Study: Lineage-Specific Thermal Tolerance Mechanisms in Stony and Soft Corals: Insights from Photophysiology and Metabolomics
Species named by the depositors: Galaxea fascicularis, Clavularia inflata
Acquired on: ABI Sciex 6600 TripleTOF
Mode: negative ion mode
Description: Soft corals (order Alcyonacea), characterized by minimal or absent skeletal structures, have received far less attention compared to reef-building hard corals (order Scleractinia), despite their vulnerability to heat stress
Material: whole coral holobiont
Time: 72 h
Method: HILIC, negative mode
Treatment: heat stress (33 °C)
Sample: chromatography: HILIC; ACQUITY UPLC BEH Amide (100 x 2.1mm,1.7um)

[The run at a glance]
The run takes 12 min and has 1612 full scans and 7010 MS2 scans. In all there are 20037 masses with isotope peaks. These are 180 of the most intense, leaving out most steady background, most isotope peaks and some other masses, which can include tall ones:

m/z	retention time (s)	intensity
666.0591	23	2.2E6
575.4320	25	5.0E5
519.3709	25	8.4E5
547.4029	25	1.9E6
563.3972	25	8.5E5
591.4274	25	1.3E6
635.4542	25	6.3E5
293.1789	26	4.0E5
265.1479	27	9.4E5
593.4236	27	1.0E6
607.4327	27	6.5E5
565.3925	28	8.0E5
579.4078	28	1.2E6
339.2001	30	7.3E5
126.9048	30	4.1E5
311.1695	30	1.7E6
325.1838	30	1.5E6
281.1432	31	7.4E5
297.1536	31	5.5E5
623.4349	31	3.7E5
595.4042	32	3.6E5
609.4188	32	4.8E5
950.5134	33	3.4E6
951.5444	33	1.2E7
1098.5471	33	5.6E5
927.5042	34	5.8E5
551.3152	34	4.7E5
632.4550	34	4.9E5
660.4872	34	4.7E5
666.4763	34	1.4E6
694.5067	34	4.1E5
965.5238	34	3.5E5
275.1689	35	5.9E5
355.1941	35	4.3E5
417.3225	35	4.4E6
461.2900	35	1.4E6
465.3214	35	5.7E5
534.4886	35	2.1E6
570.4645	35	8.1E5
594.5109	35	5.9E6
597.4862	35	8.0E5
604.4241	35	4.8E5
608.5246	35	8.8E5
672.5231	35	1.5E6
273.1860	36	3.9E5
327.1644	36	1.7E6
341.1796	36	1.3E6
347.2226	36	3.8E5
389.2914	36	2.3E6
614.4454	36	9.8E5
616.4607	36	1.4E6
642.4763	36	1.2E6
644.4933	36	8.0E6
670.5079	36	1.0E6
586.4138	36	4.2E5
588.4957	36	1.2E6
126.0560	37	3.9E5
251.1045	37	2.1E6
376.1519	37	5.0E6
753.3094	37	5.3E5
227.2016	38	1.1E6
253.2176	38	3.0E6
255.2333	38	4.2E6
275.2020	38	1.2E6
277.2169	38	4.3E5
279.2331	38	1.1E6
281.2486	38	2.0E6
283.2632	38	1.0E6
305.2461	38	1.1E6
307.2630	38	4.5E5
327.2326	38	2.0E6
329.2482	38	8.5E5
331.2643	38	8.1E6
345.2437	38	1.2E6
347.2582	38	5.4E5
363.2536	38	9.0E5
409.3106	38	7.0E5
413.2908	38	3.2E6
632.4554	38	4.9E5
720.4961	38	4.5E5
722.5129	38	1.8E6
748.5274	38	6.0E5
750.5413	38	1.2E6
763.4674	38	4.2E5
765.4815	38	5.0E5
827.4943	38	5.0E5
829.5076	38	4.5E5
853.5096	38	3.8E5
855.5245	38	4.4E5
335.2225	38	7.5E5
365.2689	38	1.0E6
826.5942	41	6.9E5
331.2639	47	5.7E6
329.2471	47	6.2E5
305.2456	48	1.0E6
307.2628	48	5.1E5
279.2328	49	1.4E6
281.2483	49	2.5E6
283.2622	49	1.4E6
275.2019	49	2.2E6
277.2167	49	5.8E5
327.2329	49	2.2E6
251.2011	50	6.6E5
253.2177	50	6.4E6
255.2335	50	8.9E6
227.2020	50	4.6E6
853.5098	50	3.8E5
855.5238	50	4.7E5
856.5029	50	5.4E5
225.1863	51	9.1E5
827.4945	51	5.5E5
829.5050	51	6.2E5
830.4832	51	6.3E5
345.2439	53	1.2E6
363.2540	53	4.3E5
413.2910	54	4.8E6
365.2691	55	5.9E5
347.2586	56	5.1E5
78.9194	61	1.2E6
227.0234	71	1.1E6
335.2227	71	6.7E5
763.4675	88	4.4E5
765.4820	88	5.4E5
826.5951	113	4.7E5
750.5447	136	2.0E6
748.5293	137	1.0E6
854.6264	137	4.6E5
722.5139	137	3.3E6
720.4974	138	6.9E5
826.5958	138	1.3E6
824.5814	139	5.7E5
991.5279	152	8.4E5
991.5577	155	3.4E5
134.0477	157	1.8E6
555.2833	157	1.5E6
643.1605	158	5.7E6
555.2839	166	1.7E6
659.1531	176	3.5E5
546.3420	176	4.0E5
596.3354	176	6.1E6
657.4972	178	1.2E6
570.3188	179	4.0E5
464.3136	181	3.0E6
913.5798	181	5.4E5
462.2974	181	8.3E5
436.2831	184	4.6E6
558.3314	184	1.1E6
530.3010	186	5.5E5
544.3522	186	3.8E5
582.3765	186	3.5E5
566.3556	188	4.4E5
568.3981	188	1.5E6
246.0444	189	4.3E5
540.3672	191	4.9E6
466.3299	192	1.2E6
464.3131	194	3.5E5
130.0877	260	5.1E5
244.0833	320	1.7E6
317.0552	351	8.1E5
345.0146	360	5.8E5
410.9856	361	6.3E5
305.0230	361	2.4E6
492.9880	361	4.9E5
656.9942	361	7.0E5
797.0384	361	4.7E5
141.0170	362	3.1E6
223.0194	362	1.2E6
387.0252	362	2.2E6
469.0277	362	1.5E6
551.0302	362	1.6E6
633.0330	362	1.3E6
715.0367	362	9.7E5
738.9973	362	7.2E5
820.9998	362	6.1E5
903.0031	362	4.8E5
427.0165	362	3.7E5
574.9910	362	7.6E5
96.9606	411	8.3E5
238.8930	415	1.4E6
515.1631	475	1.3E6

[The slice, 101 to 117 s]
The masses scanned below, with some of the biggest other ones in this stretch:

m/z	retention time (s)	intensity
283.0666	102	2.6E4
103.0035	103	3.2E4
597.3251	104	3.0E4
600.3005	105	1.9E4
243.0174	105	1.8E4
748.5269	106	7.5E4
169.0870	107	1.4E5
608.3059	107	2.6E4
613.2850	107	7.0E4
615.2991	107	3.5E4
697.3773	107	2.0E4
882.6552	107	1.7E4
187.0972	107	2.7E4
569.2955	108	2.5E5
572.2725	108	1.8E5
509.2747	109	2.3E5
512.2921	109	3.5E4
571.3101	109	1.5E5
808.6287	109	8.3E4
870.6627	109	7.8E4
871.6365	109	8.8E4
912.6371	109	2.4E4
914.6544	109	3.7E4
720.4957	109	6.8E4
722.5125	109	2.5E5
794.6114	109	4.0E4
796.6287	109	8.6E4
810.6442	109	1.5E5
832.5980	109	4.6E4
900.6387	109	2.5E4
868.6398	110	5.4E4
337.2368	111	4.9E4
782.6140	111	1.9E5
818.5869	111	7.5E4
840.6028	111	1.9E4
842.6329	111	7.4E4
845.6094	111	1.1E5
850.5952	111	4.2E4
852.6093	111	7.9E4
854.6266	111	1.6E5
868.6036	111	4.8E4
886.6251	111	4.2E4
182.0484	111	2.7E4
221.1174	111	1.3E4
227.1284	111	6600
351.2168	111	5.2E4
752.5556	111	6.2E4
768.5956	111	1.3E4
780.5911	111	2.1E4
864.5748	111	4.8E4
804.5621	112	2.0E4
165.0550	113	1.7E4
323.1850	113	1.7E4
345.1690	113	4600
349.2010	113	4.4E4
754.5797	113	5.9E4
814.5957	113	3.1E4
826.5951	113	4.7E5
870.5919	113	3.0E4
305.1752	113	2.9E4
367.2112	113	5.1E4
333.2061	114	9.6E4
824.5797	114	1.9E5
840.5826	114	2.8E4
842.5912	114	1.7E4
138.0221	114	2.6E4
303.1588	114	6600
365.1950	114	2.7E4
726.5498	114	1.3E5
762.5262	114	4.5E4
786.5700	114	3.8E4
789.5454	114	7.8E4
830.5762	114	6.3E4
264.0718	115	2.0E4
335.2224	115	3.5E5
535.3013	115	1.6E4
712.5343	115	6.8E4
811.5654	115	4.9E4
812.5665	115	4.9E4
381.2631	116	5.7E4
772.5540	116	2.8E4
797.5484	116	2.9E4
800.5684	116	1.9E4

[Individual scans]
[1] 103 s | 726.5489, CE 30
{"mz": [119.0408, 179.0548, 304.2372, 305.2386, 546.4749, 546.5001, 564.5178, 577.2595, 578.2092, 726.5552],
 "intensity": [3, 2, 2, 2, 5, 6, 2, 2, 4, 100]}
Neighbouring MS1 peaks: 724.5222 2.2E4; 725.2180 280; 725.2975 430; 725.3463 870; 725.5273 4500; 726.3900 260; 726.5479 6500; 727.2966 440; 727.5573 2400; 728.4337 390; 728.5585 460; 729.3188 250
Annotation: Best ion formula, uncertain: C41H76NO9-. Confidence 0.57.
Fragment ions: 726.5552: precursor | 564.5178: C39H66NO- | 546.5001: C36H66O3-• | 546.4749: C31H64NO6- | 179.0548: C6H11O6-

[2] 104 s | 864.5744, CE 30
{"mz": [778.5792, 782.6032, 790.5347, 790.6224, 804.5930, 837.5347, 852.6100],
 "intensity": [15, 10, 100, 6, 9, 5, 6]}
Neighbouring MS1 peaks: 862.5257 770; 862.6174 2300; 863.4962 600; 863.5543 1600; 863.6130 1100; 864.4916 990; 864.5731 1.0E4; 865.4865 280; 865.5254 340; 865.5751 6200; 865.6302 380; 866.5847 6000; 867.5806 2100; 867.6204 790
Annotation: Probably PC 38:6, C46H80NO8P, as [M+CH3COO]-. Confidence 0.80.
Fragment ions: 790.5347: C45H77NO8P- (loss of C3H6O2) | 778.5792: C45H81NO7P- (loss of C3H2O3)

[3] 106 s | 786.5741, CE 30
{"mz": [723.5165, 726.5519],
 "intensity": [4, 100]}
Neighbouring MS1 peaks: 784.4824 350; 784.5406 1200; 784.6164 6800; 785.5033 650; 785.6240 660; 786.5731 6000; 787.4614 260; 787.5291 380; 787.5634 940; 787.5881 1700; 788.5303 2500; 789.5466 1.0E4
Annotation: Appears at about the same time as scan 1, and together they fit one molecule, C41H77NO9, as [M-H]- there and [M+CH3COO]- here. From this scan alone: Probably HexCer 36:2;O3, C42H79NO9, as [M+HCOO]-. Confidence 0.82.
Fragment ions: 726.5519: C41H76NO9- (loss of C2H4O2)

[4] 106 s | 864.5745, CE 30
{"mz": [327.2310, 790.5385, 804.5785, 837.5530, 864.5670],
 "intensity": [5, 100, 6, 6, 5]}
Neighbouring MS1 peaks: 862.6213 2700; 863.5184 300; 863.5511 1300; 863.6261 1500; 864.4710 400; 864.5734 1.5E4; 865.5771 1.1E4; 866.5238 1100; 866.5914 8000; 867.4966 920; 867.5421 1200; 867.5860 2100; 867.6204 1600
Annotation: Probably PC 38:6, C46H80NO8P, as [M+CH3COO]-. Confidence 0.82.
Fragment ions: 864.5670: precursor | 790.5385: C45H77NO8P- (loss of C3H6O2)

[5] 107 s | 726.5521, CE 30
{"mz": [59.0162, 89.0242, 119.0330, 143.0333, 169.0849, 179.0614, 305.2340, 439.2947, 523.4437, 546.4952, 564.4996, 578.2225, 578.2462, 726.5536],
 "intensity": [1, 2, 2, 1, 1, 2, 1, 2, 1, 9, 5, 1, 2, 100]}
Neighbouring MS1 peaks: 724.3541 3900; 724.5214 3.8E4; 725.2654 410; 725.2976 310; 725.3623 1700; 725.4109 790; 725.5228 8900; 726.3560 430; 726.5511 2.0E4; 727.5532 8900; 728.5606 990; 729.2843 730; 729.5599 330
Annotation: Composition C41H76NO9-; not identified further. A better scan would help confirm this.

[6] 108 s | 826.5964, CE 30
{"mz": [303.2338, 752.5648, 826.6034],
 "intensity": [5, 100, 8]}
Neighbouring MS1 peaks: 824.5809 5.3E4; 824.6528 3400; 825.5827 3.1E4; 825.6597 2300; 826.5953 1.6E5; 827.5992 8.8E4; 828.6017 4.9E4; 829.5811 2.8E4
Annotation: Composition C46H85NO9P-; not identified further.

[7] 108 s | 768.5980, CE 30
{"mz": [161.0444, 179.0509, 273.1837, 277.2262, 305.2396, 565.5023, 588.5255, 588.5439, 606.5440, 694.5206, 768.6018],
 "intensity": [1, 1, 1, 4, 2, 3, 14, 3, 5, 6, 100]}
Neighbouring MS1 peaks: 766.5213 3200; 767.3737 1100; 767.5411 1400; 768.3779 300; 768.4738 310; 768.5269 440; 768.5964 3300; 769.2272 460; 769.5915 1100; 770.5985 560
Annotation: Ion C44H82NO9-, likely [M-H]- of C44H83NO9; structure open. Confidence 0.82.
Fragment ions: 768.6018: precursor | 606.5440: C38H72NO4- | 588.5255: C42H68O-• | 179.0509: C13H7O- | 161.0444: C6H9O5-

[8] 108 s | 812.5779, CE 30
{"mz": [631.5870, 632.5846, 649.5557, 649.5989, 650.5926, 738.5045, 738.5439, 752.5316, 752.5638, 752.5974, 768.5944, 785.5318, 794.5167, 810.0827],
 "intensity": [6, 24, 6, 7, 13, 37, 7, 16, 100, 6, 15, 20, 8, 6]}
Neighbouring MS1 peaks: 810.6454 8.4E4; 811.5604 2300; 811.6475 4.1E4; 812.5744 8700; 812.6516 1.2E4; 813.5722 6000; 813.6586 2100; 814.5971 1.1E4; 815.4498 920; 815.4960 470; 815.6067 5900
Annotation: Tentatively the lipid PE O-38:4 (C43H80NO7P, [M+CH3COO]-). Confidence 0.53. The spectrum may be mixed.
Fragment ions: 768.5944: C44H83NO7P- (loss of CO2) | 752.5638: C43H79NO7P- (loss of C2H4O2) | 752.5316: C43H77O8P-• | 738.5439: C42H77NO7P- (loss of C3H6O2) | 738.5045: C41H73NO8P- (loss of C4H10O) | 650.5926: C44H76NO2- | 632.5846: C37H78NO6- | 631.5870: C38H79O6-

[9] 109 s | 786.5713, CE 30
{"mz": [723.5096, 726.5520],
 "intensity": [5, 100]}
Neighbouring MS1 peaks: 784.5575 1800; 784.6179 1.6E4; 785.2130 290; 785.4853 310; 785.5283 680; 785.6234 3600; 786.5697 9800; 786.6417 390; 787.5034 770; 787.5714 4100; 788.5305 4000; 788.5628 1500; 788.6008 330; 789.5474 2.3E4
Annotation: Elutes with scan 1, and the two masses fit one molecule, C41H77NO9, as [M-H]- there and [M+CH3COO]- here. Without that clue: Probably HexCer 36:2;O3, C42H79NO9, as [M+HCOO]-. Confidence 0.72.
Fragment ions: 726.5520: C41H76NO9- (loss of C2H4O2) | 723.5096: C41H71O10-

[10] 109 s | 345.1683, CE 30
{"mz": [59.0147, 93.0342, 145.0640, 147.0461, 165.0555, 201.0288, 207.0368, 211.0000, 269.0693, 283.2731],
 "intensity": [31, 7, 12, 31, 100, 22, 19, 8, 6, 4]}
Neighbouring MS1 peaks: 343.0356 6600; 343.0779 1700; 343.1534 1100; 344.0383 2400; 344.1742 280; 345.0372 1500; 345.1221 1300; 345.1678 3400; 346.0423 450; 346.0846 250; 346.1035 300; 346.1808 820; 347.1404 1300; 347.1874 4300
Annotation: Best ion formula, uncertain: C18H26NaO5-. This ion alone may not settle the call. Confidence 0.70. The spectrum may be mixed.
Fragment ions: 165.0555: C9H9O3- | 147.0461: C9H7O2- | 145.0640: C8H10NaO- | 93.0342: C6H5O- | 59.0147: C2H3O2-

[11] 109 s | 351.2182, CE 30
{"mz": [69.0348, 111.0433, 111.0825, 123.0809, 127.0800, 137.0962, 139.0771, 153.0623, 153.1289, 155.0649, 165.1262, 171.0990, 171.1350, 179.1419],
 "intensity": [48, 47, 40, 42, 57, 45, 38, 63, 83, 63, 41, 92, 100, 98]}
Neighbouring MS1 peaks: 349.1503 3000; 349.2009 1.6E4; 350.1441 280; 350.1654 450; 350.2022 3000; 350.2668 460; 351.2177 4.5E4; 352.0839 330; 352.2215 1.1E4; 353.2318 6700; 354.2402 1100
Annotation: Composition C20H31O5-; not identified further. A better scan would help confirm this. Some main peaks are unassigned, so the spectrum may be mixed.

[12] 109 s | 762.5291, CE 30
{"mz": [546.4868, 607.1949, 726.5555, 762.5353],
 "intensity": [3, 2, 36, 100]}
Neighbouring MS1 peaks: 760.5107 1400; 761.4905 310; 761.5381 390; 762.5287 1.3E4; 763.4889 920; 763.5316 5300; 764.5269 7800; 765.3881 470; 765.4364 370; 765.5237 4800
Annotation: Comes out with scan 1, and the two masses fit one molecule, C41H77NO9, as [M-H]- there and [M+Cl]- here. Probably HexCer 35:2;O3, C41H77NO9, as [M+Cl]-. This ion alone may not settle the call. Confidence 0.86.
Fragment ions: 762.5353: precursor | 726.5555: C41H76NO9- (loss of HCl) | 546.4868: C35H64NO3-

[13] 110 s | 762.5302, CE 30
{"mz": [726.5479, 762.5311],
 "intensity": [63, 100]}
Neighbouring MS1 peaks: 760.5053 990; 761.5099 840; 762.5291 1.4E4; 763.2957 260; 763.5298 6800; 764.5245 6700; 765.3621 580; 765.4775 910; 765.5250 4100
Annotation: Comes out with scan 1, and together they fit one molecule, C41H77NO9, as [M-H]- there and [M+Cl]- here. Probably HexCer 35:2;O3, C41H77NO9, as [M+Cl]-. This ion alone may not settle the call. Confidence 0.85.
Fragment ions: 762.5311: precursor | 726.5479: C41H76NO9- (loss of HCl)

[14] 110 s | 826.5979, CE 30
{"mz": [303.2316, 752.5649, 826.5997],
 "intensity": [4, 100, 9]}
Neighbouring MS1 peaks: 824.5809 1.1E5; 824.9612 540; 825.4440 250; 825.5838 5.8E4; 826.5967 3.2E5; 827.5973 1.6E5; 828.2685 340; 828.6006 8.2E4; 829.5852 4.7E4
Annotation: Composition C46H85NO9P-; not identified further.

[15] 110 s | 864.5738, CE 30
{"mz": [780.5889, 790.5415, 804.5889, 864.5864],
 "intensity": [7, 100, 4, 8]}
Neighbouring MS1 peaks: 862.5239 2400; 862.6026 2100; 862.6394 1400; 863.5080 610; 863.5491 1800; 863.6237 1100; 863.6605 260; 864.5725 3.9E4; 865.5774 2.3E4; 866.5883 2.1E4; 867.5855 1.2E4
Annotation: Tentatively the lipid PC 38:6 (C46H80NO8P, [M+CH3COO]-). Confidence 0.54.
Fragment ions: 780.5889: C45H83NO7P- (loss of C3O3)

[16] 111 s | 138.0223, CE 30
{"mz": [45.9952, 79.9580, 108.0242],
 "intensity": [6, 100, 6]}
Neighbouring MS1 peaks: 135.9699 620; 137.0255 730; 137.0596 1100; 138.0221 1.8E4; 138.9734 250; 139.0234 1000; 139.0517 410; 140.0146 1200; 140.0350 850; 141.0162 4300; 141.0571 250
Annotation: Tentatively Homotaurine, NCCCS(=O)(=O)O (C3H9NO3S, [M-H]-). Confidence 0.52.
Structure candidates for C3H9NO3S [M-H]-, most likely first: Homotaurine, NCCCS(=O)(=O)O (52%) | N-Methyltaurine, CNCCS(=O)(=O)O (9%) | something else (39%)

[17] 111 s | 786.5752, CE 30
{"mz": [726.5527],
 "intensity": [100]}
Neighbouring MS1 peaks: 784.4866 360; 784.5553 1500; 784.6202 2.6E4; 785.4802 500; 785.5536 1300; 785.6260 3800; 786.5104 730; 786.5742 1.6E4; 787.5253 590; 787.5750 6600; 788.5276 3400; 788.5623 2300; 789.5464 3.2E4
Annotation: Appears at about the same time as scan 12, and together they fit one molecule, C41H77NO9, as [M+Cl]- there and [M+CH3COO]- here. Going by this scan only: Probably HexCer 36:2;O3, C42H79NO9, as [M+HCOO]-. Confidence 0.72.
Fragment ions: 726.5527: C41H76NO9- (loss of C2H4O2)

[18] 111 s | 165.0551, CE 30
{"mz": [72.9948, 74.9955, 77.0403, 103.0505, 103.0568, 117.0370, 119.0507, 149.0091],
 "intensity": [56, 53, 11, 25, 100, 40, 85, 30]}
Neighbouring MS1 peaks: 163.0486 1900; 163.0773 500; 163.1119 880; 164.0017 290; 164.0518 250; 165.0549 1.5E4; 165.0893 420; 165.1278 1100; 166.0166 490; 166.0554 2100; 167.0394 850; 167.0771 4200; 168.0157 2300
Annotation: Composition C9H9O3-; not identified further. A better scan would help confirm this. Some main peaks are unassigned, so the spectrum may be mixed.

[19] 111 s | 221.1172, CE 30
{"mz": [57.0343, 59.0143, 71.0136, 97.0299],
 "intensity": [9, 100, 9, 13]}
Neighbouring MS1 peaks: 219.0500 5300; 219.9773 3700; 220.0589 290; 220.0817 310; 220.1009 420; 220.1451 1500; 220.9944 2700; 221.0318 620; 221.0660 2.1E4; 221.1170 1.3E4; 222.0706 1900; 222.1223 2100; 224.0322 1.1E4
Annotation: Ion C13H17O3-, likely [M-H]- of C13H18O3; structure open. Confidence 0.77. The spectrum may be mixed.
Fragment ions: 97.0299: C5H5O2- | 71.0136: C3H3O2- | 59.0143: C2H3O2- | 57.0343: C3H5O-

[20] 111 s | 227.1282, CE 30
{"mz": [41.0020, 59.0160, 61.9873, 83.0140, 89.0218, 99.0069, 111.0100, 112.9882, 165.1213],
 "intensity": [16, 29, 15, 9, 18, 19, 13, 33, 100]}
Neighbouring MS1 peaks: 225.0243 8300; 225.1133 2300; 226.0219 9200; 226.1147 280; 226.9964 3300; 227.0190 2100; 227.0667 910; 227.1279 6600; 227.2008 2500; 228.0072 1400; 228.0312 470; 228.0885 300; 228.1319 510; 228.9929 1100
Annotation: Best ion formula, uncertain: C12H19O4-. Some main peaks are unassigned, so the spectrum may be mixed. The spectrum may be mixed.

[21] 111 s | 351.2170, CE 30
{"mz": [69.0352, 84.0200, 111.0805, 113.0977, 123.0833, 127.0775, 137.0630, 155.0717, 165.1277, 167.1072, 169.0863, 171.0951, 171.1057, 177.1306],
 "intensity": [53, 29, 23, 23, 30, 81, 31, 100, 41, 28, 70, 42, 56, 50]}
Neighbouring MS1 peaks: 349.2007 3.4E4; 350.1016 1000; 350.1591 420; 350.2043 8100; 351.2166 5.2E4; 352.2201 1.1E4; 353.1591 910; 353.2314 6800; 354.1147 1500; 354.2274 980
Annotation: Composition C20H31O5-; not identified further. Confidence 0.95.
Fragment ions: 169.0863: C9H13O3- | 167.1072: C10H15O2- | 165.1277: C11H17O- | 155.0717: C8H11O3- | 127.0775: C7H11O2- | 113.0977: C7H13O- | 111.0805: C7H11O- | 69.0352: C4H5O-

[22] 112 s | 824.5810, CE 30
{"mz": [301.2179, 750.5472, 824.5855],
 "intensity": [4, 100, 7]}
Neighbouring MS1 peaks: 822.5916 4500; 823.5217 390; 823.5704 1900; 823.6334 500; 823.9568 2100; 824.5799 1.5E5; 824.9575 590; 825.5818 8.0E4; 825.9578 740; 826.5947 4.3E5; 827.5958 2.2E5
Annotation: Tentatively the lipid PC O-36:5 (C44H80NO7P, [M+CH3COO]-). Confidence 0.58.
Fragment ions: 824.5855: precursor | 301.2179: C20H29O2-

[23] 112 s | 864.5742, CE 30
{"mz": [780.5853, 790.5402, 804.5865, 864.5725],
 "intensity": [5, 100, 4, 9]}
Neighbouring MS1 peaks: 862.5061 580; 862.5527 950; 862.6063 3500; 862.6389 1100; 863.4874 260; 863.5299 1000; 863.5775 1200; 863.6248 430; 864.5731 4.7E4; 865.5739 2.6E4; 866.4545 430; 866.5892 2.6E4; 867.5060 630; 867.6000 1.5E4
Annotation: Probably PC 38:6, C46H80NO8P, as [M+CH3COO]-. Confidence 0.83.
Fragment ions: 864.5725: precursor | 790.5402: C45H77NO8P- (loss of C3H6O2) | 780.5853: C45H83NO7P- (loss of C3O3)

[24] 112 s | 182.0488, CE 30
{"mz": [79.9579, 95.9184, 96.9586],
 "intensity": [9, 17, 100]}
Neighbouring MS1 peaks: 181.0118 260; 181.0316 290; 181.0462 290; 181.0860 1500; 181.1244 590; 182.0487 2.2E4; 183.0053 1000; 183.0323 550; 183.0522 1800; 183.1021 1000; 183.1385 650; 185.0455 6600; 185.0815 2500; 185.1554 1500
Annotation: Best ion formula, uncertain: C5H12NO4S-. A better scan would help confirm this.

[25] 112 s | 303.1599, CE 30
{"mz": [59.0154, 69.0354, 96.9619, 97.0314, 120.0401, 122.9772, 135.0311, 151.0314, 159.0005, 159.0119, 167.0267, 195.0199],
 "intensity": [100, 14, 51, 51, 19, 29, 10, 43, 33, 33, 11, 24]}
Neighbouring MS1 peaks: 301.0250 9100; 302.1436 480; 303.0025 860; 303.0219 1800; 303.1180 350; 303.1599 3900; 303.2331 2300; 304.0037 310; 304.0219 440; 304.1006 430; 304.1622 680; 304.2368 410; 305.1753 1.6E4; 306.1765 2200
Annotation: Best ion formula, uncertain: C18H23O4-. Some main peaks are unassigned, so the spectrum may be mixed. The spectrum may be mixed.

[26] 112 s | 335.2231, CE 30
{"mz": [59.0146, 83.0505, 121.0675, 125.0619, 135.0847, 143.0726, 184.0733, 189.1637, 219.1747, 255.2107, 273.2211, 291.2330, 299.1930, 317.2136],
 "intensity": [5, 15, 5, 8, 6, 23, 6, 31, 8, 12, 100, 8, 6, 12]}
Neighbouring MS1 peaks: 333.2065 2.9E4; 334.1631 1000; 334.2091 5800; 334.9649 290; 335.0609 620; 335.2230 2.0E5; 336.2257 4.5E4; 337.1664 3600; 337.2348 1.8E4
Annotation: Composition C20H31O4-; not identified further. Confidence 0.97.
Fragment ions: 317.2136: C20H29O3- (loss of H2O) | 291.2330: C19H31O2- (loss of CO2) | 273.2211: C19H29O- (loss of CH2O3) | 255.2107: C19H27- (loss of CH4O4) | 219.1747: C15H23O- | 189.1637: C14H21- | 125.0619: C7H9O2- | 83.0505: C5H7O- | 59.0146: C2H3O2-

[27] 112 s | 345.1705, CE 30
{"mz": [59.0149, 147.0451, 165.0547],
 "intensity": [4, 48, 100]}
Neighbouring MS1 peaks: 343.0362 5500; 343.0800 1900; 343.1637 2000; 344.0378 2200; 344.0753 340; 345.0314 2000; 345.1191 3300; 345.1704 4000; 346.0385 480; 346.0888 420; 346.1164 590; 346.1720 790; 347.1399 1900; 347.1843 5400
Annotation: Best ion formula, uncertain: C20H25O5-. Confidence 0.57. The spectrum may be mixed.
Fragment ions: 165.0547: C9H9O3- | 147.0451: C9H7O2- | 59.0149: C2H3O2-

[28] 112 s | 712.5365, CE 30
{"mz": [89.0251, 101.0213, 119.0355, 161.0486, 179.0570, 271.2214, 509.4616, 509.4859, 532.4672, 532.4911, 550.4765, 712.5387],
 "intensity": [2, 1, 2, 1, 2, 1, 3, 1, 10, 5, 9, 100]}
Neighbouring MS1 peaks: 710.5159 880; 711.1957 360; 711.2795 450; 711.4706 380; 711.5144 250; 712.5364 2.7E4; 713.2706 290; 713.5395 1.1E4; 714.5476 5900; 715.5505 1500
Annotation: Composition C40H74NO9-; not identified further. Confidence 1.00.
Fragment ions: 712.5387: precursor | 550.4765: C38H62O2-• | 179.0570: C6H11O6- | 161.0486: C9H7NO2-• | 119.0355: C4H7O4- | 89.0251: C3H5O3-

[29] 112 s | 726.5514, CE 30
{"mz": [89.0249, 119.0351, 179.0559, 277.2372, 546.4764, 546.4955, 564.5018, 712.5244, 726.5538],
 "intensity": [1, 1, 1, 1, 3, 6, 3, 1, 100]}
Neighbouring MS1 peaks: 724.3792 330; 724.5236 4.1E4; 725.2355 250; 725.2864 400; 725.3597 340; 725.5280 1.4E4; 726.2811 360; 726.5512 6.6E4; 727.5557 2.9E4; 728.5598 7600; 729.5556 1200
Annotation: Appears at about the same time as scan 12, and together they fit one molecule, C41H77NO9, as [M+Cl]- there and [M-H]- here. The ion is then C41H76NO9-.
Fragment ions: 726.5538: precursor | 564.5018: C35H66NO4- | 546.4764: C31H64NO6- | 277.2372: C15H33O4- | 179.0559: C6H11O6- | 119.0351: C4H7O4- | 89.0249: C3H5O3-

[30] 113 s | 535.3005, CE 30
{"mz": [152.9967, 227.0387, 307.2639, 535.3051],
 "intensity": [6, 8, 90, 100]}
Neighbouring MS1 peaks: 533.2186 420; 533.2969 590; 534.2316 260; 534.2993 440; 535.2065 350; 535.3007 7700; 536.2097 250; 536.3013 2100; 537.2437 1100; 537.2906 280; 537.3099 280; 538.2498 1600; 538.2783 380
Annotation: Tentatively the lipid LPG 20:2 (C26H49O9P, [M-H]-). Confidence 0.61.
Fragment ions: 535.3051: precursor | 307.2639: C20H35O2- | 152.9967: C3H6O5P-

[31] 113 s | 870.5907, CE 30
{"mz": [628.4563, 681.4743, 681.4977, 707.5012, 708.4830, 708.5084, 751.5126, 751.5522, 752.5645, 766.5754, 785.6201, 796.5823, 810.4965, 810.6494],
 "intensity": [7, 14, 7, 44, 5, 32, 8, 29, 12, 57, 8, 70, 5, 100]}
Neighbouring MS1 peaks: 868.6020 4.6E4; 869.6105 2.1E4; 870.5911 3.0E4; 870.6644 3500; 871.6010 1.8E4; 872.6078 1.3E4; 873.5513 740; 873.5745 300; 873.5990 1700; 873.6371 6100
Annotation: Best ion formula, uncertain: C47H85NO11P-. This ion alone may not settle the call. Confidence 0.78.
Fragment ions: 796.5823: C45H83NO8P- (loss of C2H2O3) | 766.5754: C44H81NO7P- | 751.5522: C40H80O10P- | 708.4830: C36H71NO10P- | 707.5012: C41H72O7P-

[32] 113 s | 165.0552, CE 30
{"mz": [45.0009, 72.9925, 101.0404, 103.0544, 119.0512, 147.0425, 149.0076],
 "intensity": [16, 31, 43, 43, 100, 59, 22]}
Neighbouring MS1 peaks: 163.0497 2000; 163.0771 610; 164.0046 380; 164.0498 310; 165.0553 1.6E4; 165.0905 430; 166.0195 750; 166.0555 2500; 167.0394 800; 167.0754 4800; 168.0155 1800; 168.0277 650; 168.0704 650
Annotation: [M-H]-, C9H10O3, O=C(O)C(O)Cc1ccccc1, 3-phenyllactic acid [level 2]. Class: Phenylpropanoids and polyketides > Phenylpropanoic acids.
Fragment ions: 119.0512: C8H7O- (loss of CH2O2) | 103.0544: C8H7- (loss of CH2O3) | 101.0404: C8H5- (loss of CH2O2 + H2O) | 72.9925: C2HO3- (loss of C7H8)

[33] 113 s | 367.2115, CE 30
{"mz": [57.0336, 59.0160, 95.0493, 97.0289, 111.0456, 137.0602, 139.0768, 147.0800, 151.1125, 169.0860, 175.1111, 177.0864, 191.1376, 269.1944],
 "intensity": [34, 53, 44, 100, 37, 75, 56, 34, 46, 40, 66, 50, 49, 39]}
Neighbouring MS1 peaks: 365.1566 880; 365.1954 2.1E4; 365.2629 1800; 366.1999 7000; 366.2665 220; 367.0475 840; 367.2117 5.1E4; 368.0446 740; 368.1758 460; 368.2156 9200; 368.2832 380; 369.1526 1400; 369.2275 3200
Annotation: Best ion formula, uncertain: C20H31O6-.

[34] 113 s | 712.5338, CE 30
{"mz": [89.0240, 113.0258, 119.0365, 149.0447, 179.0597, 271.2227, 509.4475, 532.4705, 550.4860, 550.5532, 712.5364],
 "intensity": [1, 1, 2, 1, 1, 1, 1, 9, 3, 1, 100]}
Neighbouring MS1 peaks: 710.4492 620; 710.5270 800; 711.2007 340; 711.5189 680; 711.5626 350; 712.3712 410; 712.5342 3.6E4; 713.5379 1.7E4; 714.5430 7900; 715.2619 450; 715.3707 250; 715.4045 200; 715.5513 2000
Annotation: Composition C40H74NO9-; not identified further. Confidence 1.00. Class: Sphingolipids.
Fragment ions: 712.5364: precursor | 550.5532: C36H72NO2- | 550.4860: C34H64NO4- | 179.0597: C9H9NO3-• | 149.0447: C5H9O5- | 119.0365: C7H5NO-• | 89.0240: C3H5O3-

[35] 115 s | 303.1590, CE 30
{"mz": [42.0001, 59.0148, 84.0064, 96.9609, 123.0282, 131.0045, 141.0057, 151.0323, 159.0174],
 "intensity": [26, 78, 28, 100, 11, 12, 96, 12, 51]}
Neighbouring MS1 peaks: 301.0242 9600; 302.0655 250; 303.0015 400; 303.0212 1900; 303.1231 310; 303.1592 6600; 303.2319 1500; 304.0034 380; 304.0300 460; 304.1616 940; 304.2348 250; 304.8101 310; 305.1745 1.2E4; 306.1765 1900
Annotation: Best ion formula, uncertain: C18H23O4-. A better scan would help confirm this. Some main peaks are unassigned, so the spectrum may be mixed.

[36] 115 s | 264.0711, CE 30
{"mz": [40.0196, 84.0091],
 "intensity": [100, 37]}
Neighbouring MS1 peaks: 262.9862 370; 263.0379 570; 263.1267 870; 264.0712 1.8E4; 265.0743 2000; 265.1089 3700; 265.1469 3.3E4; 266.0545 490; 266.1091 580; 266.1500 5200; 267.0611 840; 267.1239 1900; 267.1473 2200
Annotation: Losses from the precursor: C6H12O6 to 84.0091. Ranked ion formulas (unconfirmed): C9H14NO8- 0.88. If right, neutral C9H15NO8, [M-H]-. Under C9H14NO8-: fragment formulas: 84.0091 C3H2NO2-, 40.0196 C2H2N-.

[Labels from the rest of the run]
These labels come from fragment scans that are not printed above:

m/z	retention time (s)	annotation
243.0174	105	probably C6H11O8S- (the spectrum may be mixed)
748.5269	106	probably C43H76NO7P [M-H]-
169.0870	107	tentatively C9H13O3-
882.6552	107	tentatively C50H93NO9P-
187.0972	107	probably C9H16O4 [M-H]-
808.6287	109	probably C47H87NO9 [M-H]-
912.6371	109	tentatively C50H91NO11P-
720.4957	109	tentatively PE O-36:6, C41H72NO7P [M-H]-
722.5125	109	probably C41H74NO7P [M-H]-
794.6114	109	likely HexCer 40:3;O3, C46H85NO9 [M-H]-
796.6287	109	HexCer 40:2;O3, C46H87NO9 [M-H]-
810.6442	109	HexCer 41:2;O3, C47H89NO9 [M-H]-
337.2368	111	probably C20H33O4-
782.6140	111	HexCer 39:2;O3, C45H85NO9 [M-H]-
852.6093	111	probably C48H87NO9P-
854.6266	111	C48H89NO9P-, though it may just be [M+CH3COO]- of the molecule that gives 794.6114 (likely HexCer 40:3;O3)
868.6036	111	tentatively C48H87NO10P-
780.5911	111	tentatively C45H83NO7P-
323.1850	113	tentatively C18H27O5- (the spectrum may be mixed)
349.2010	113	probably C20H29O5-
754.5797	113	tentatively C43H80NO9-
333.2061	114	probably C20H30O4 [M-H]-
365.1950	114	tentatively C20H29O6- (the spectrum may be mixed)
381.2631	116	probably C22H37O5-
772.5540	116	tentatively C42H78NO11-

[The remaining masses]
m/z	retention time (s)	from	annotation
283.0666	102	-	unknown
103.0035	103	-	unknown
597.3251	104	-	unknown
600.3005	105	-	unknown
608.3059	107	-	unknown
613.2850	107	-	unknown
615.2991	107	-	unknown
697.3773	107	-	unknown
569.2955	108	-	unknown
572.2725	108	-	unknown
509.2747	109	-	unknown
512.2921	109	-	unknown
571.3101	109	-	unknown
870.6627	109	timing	probably [M+CH3COO]- of the molecule that gives 810.6442 (HexCer 41:2;O3)
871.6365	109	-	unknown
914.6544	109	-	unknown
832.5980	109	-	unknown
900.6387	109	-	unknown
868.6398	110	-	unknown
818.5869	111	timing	probably [M+Cl]- of the molecule that gives 782.6140 (HexCer 39:2;O3)
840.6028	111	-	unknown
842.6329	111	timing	probably [M+CH3COO]- of the molecule that gives 782.6140 (HexCer 39:2;O3)
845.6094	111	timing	probably [M+NO3]- of the molecule that gives 782.6140 (HexCer 39:2;O3)
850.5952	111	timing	probably [M-H+HCOONa]- of the molecule that gives 782.6140 (HexCer 39:2;O3)
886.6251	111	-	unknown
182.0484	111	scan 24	tentatively C5H12NO4S-
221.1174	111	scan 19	probably C13H18O3 [M-H]- (the spectrum may be mixed)
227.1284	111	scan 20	tentatively C12H19O4- (the spectrum may be mixed)
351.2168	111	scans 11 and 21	probably C20H31O5- (the spectrum may be mixed)
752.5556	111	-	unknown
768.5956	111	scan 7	probably C44H83NO9 [M-H]-
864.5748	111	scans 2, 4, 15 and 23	likely PC 38:6, C46H80NO8P [M+CH3COO]-
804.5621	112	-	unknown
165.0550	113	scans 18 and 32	putatively 3-phenyllactic acid, C9H10O3 [M-H]-
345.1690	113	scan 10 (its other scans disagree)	tentatively C18H26NaO5- (the spectrum may be mixed)
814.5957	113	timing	probably [M+HCOO]- of the molecule that gives 768.5956 (C44H83NO9)
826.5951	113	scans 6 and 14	probably C46H85NO9P-
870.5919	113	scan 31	tentatively C47H85NO11P-
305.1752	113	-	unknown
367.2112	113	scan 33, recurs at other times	tentatively C20H31O6- (perhaps background, or a peak's tail)
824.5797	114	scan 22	tentatively PC O-36:5, C44H80NO7P [M+CH3COO]-
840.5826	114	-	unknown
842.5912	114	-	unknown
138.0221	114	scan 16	tentatively Homotaurine, C3H9NO3S [M-H]-
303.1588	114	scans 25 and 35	tentatively C18H23O4- (the spectrum may be mixed)
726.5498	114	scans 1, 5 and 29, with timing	probably [M-H]- of the molecule that gives 762.5262 (likely HexCer 35:2;O3)
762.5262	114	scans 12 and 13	likely HexCer 35:2;O3, C41H77NO9 [M+Cl]-
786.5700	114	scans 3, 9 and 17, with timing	likely HexCer 36:2;O3, C42H79NO9 [M+HCOO]-, though it may just be [M+CH3COO]- of the molecule that gives 762.5262 (likely HexCer 35:2;O3)
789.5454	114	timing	probably [M+NO3]- of the molecule that gives 762.5262 (likely HexCer 35:2;O3)
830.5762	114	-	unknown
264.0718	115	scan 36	unknown
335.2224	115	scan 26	C20H31O4-
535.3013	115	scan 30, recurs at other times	tentatively LPG 20:2, C26H49O9P [M-H]- (perhaps background, or a peak's tail)
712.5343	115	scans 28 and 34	C40H74NO9-
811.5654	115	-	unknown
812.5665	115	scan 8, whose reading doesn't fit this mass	unknown
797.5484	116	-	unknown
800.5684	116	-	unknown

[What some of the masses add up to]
- At 109 s, 2 masses probably come from one molecule, HexCer 41:2;O3 (C47H89NO9): 810.6442 [M-H]- and 870.6627 [M+CH3COO]-.
- At 111 s, 5 masses probably come from one molecule, HexCer 39:2;O3 (C45H85NO9): 782.6140 [M-H]-, 842.6329 [M+CH3COO]-, 818.5869 [M+Cl]-, 845.6094 [M+NO3]- and 850.5952 [M-H+HCOONa]-.
- At 111 s, 2 masses probably come from one molecule, C44H83NO9: 768.5956 [M-H]- and 814.5957 [M+HCOO]-.
- At 114 s, 3 masses probably come from one molecule, likely HexCer 35:2;O3 (C41H77NO9): 762.5262 [M+Cl]-, 726.5498 [M-H]- and 789.5454 [M+NO3]-.